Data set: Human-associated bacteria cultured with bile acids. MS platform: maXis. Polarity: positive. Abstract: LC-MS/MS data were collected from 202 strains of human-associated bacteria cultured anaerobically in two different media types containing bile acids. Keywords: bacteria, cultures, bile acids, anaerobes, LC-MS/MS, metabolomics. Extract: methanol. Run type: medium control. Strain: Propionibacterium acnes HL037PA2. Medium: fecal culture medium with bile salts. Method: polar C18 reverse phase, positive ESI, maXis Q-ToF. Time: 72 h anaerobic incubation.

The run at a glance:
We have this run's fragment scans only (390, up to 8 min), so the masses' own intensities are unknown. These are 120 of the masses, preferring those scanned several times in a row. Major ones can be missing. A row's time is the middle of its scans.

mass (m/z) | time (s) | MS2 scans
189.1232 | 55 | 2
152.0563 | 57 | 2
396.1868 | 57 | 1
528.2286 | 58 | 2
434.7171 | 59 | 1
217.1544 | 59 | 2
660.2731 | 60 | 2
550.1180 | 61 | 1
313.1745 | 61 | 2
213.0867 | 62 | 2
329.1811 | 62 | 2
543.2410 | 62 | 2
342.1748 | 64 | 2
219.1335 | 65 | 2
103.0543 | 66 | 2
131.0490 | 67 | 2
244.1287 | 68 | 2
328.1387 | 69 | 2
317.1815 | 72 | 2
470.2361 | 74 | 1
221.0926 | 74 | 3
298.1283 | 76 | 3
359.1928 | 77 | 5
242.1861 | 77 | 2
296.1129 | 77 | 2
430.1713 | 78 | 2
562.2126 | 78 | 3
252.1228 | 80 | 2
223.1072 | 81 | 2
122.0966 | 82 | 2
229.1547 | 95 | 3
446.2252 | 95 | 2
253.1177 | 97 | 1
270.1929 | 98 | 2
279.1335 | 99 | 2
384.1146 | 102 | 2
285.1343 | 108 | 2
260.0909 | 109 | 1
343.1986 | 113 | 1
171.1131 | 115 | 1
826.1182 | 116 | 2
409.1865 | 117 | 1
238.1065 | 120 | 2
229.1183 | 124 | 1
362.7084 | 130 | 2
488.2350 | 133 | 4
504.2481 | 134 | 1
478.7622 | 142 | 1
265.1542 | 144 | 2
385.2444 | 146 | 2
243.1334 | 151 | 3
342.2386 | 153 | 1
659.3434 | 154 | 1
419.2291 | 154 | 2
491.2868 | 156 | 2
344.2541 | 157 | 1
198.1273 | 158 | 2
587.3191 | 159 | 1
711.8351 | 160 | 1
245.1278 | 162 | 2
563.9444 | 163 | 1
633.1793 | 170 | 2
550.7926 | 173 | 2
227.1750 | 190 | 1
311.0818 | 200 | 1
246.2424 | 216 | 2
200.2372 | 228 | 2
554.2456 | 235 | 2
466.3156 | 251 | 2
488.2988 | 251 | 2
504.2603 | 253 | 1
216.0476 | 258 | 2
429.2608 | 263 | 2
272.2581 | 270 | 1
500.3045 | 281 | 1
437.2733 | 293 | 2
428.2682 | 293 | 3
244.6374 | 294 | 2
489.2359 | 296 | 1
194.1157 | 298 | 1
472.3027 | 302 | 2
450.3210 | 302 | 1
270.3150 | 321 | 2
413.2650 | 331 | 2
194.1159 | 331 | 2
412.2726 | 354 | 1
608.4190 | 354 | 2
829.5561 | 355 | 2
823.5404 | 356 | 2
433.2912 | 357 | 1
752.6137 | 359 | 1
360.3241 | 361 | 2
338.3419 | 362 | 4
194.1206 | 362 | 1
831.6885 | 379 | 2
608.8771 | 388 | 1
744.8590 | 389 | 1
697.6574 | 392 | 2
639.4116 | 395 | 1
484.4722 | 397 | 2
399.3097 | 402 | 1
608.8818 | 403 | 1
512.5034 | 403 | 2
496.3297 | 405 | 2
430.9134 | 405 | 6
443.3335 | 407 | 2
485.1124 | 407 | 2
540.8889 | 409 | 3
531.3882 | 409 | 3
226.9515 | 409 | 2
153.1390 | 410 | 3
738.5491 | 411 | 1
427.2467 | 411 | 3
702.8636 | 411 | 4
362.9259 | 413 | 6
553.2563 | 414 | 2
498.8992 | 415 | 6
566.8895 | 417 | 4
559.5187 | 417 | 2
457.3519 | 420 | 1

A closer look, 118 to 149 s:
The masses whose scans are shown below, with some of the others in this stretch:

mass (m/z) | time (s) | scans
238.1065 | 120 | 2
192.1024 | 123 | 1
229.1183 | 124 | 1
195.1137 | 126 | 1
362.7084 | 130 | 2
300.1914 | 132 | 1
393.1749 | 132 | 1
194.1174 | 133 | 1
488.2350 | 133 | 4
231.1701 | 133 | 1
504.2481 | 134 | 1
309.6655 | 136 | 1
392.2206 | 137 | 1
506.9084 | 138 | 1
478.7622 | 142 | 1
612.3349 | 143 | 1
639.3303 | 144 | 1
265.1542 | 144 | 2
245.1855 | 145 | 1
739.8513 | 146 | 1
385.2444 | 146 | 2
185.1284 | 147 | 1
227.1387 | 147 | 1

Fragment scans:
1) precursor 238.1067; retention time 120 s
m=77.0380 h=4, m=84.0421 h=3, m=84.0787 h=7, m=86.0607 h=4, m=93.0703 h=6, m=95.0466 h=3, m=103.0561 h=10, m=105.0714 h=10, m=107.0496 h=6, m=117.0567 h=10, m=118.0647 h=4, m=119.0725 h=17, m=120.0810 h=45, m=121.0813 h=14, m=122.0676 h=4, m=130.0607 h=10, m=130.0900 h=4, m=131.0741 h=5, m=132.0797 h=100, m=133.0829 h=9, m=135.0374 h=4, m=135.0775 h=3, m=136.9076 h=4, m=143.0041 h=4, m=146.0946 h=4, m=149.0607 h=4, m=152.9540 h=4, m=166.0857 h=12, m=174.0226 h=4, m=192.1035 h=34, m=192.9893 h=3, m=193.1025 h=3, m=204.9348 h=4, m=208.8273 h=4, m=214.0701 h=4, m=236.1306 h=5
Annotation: Composition C12H16NO4+; not identified further. A better scan would help confirm this.

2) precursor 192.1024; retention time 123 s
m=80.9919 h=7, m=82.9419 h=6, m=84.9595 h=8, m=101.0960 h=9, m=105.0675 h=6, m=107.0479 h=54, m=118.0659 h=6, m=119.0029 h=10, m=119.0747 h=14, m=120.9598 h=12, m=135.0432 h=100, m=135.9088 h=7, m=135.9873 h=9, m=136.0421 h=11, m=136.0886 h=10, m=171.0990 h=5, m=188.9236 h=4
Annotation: Ion formula probably C11H14NO2+. Confidence 0.75.

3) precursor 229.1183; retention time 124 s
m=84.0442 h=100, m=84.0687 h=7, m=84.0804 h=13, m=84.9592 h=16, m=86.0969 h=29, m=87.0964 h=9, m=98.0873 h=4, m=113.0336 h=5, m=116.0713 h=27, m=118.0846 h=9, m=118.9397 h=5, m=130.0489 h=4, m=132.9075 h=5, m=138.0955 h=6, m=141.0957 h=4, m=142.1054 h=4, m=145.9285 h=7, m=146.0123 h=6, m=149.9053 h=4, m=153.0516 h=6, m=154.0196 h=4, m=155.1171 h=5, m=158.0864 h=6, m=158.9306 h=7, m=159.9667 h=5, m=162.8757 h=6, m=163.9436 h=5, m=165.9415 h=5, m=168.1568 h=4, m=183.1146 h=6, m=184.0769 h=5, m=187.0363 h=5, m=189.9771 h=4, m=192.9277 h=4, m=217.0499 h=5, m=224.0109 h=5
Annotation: C10H17N2O4+; most likely C10H16N2O4 as [M+H]+. No structure assigned. Confidence 0.76.

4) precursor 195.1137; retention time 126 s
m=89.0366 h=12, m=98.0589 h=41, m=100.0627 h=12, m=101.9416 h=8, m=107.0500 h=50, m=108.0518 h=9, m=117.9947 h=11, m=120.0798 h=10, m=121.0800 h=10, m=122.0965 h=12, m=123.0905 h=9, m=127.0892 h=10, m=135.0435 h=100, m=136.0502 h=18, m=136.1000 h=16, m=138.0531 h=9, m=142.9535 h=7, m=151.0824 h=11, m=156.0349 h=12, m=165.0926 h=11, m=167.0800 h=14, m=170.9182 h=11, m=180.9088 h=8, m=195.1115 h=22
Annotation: Composition C10H15N2O2+; not identified further. A better scan would help confirm this. Confidence 0.98.
Candidates for C10H14N2O2 [M+H]+, with the chance of each: O=C1C2CCCN2C(=O)C2CCCN12, p=42%; C=CCC1NC(=O)C2CCCN2C1=O, p=4%; 3,6-bis(prop-2-enyl)piperazine-2,5-dione, C=CCC1NC(=O)C(CC=C)NC1=O, p=3%; other, p=51%

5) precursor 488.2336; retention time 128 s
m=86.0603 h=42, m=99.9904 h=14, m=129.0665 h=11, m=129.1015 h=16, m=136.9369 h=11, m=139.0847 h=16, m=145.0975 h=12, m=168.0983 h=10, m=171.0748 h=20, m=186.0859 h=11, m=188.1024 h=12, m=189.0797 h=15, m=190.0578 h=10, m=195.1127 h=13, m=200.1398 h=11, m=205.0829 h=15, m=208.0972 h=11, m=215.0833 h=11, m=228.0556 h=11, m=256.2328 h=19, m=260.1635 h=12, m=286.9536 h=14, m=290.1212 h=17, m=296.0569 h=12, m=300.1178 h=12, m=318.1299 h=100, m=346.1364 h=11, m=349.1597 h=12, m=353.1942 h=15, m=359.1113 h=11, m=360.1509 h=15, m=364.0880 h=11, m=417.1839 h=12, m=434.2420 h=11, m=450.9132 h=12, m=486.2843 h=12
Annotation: [M+H]+ of C24H33N5O4S; a weak lead is Cc1ncsc1-c1ccc(CNC(=O)C2CC(O)CN2C(=O)C(NC(=O)CN)C(C)(C)C)cc1 or something close to it. Confidence 0.52.

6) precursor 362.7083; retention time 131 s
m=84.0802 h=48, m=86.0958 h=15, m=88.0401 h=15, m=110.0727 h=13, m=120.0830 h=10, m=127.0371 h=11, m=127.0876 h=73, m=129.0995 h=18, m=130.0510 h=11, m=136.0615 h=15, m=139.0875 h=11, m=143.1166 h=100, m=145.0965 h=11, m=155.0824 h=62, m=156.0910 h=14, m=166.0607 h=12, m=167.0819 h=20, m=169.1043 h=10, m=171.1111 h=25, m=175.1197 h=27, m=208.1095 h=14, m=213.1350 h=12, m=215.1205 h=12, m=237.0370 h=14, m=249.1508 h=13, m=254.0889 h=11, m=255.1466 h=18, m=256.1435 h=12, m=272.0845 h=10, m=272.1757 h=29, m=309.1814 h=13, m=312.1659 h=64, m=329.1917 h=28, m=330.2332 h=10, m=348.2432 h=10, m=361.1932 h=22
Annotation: By mass alone: 145.0965 C6H13N2O2+, 139.0875 C7H11N2O+, 88.0401 C3H6NO2+, 86.0958 C5H12N+, 84.0802 C5H10N+. No confident formula. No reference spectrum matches.

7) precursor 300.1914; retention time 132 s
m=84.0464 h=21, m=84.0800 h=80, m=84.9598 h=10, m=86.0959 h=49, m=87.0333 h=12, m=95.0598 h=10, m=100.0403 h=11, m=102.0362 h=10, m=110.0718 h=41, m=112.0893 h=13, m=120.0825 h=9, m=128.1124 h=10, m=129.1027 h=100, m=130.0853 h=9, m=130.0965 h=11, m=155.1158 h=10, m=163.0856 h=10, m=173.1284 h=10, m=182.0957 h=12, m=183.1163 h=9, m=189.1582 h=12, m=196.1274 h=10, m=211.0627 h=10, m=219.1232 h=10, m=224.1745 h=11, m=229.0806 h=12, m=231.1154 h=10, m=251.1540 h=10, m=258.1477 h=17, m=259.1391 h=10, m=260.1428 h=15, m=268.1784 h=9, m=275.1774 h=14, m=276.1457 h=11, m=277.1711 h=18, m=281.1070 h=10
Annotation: Ion formula probably C14H26N3O4+. Confidence 0.53.

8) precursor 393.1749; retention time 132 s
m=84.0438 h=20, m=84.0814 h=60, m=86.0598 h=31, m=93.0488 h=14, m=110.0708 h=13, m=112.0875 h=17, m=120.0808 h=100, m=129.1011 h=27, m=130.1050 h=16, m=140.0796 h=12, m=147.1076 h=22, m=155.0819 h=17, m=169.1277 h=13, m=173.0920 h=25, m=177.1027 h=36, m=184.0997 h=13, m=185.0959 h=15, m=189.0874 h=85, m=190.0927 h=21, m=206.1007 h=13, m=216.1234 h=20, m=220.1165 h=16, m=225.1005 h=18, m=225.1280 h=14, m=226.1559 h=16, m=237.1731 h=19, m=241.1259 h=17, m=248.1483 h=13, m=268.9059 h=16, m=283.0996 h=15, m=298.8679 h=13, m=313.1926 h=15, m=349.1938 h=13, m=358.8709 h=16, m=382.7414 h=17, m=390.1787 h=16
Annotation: Ion formula probably C18H25N4O6+. A better scan would help confirm this. Confidence 0.76.

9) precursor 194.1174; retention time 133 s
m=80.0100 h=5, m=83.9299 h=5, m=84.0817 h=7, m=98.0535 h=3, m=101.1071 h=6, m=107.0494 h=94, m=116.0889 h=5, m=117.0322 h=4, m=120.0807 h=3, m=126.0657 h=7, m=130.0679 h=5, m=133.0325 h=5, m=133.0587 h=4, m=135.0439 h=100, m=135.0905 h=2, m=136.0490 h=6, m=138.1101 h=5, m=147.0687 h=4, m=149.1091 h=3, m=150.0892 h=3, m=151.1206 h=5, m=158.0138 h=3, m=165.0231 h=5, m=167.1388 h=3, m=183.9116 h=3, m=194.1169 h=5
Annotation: Losses from the precursor: C3H9N to 135.0439. Composition C11H16NO2+; not identified further. A better scan would help confirm this. Confidence 0.97.

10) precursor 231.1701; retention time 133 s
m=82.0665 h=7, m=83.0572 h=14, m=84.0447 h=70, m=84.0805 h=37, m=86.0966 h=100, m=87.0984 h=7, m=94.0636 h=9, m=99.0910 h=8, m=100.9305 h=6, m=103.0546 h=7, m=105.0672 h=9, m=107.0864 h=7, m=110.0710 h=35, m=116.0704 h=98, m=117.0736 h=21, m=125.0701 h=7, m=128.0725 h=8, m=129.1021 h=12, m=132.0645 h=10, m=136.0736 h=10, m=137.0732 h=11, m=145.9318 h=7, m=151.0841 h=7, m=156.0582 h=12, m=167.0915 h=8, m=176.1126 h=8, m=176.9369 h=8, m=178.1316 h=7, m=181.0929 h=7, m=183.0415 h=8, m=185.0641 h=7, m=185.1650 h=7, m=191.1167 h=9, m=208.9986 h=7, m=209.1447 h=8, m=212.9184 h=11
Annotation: C11H23N2O3+; most likely C11H22N2O3 as [M+H]+. No structure assigned. Confidence 0.79. Class: Carboxylic acids and derivatives.

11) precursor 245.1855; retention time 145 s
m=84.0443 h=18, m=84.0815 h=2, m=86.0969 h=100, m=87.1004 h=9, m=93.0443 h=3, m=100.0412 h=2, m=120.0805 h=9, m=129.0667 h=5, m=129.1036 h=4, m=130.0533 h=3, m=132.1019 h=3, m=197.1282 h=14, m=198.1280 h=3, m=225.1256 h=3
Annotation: Likely H-Ile-Leu-OH, CCC(C)C(N)C(=O)NC(CC(C)C)C(=O)O or a close isomer (C12H24N2O3, [M+H]+). Confidence 0.73. Class: Carboxylic acids and derivatives.

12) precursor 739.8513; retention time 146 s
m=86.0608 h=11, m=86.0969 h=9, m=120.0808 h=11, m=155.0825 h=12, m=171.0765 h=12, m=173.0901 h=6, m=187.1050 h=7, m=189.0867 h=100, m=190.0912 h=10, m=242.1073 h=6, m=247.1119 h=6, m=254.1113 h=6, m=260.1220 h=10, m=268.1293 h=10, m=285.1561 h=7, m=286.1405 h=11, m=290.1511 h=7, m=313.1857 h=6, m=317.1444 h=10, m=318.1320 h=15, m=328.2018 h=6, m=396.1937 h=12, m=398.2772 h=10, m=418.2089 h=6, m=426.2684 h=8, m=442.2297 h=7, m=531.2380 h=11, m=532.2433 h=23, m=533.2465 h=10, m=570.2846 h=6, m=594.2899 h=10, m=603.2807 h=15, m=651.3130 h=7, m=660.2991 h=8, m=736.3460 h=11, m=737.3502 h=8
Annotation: By mass alone: 120.0808 C8H10N+, 86.0969 C5H12N+, 86.0608 C4H8NO+. No confident formula. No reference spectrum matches.

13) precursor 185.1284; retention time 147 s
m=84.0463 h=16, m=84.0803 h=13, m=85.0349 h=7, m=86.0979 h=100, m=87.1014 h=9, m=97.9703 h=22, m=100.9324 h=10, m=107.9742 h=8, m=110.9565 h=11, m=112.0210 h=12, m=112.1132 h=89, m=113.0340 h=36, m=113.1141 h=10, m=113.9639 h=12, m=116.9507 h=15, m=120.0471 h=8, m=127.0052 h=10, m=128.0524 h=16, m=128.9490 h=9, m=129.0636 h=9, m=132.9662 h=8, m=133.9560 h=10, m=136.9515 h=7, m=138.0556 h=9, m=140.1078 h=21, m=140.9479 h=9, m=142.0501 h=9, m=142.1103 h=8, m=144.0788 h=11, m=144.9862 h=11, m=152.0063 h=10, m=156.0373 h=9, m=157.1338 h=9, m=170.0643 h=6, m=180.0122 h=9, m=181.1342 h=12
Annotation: Losses from the precursor: CH3NO to 140.1078. Ion formula probably C9H17N2O2+.

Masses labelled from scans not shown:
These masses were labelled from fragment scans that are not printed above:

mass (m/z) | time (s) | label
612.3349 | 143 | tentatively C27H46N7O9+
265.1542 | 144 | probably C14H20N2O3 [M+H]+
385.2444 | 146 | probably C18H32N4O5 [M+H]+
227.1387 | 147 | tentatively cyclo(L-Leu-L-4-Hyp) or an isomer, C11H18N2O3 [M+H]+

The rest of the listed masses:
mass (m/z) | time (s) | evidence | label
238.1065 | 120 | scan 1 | probably C12H16NO4+
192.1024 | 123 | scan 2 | tentatively C11H14NO2+
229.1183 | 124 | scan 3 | probably C10H16N2O4 [M+H]+
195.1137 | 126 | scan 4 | probably C10H15N2O2+
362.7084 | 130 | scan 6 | not assigned
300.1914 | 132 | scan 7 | tentatively C14H26N3O4+
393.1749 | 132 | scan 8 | tentatively C18H25N4O6+
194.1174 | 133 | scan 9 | probably C11H16NO2+
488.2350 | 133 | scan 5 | tentatively Cc1ncsc1-c1ccc(CNC(=O)C2CC(O)CN2C(=O)C(NC(=O)CN)C(C)(C)C)cc1 or an isomer, C24H33N5O4S [M+H]+
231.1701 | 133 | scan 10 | probably C11H22N2O3 [M+H]+
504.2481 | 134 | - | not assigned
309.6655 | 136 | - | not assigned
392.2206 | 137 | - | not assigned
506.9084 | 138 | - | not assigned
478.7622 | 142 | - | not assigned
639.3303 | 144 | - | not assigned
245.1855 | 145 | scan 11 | likely H-Ile-Leu-OH or an isomer, C12H24N2O3 [M+H]+
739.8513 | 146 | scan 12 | not assigned
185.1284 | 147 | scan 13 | tentatively C9H17N2O2+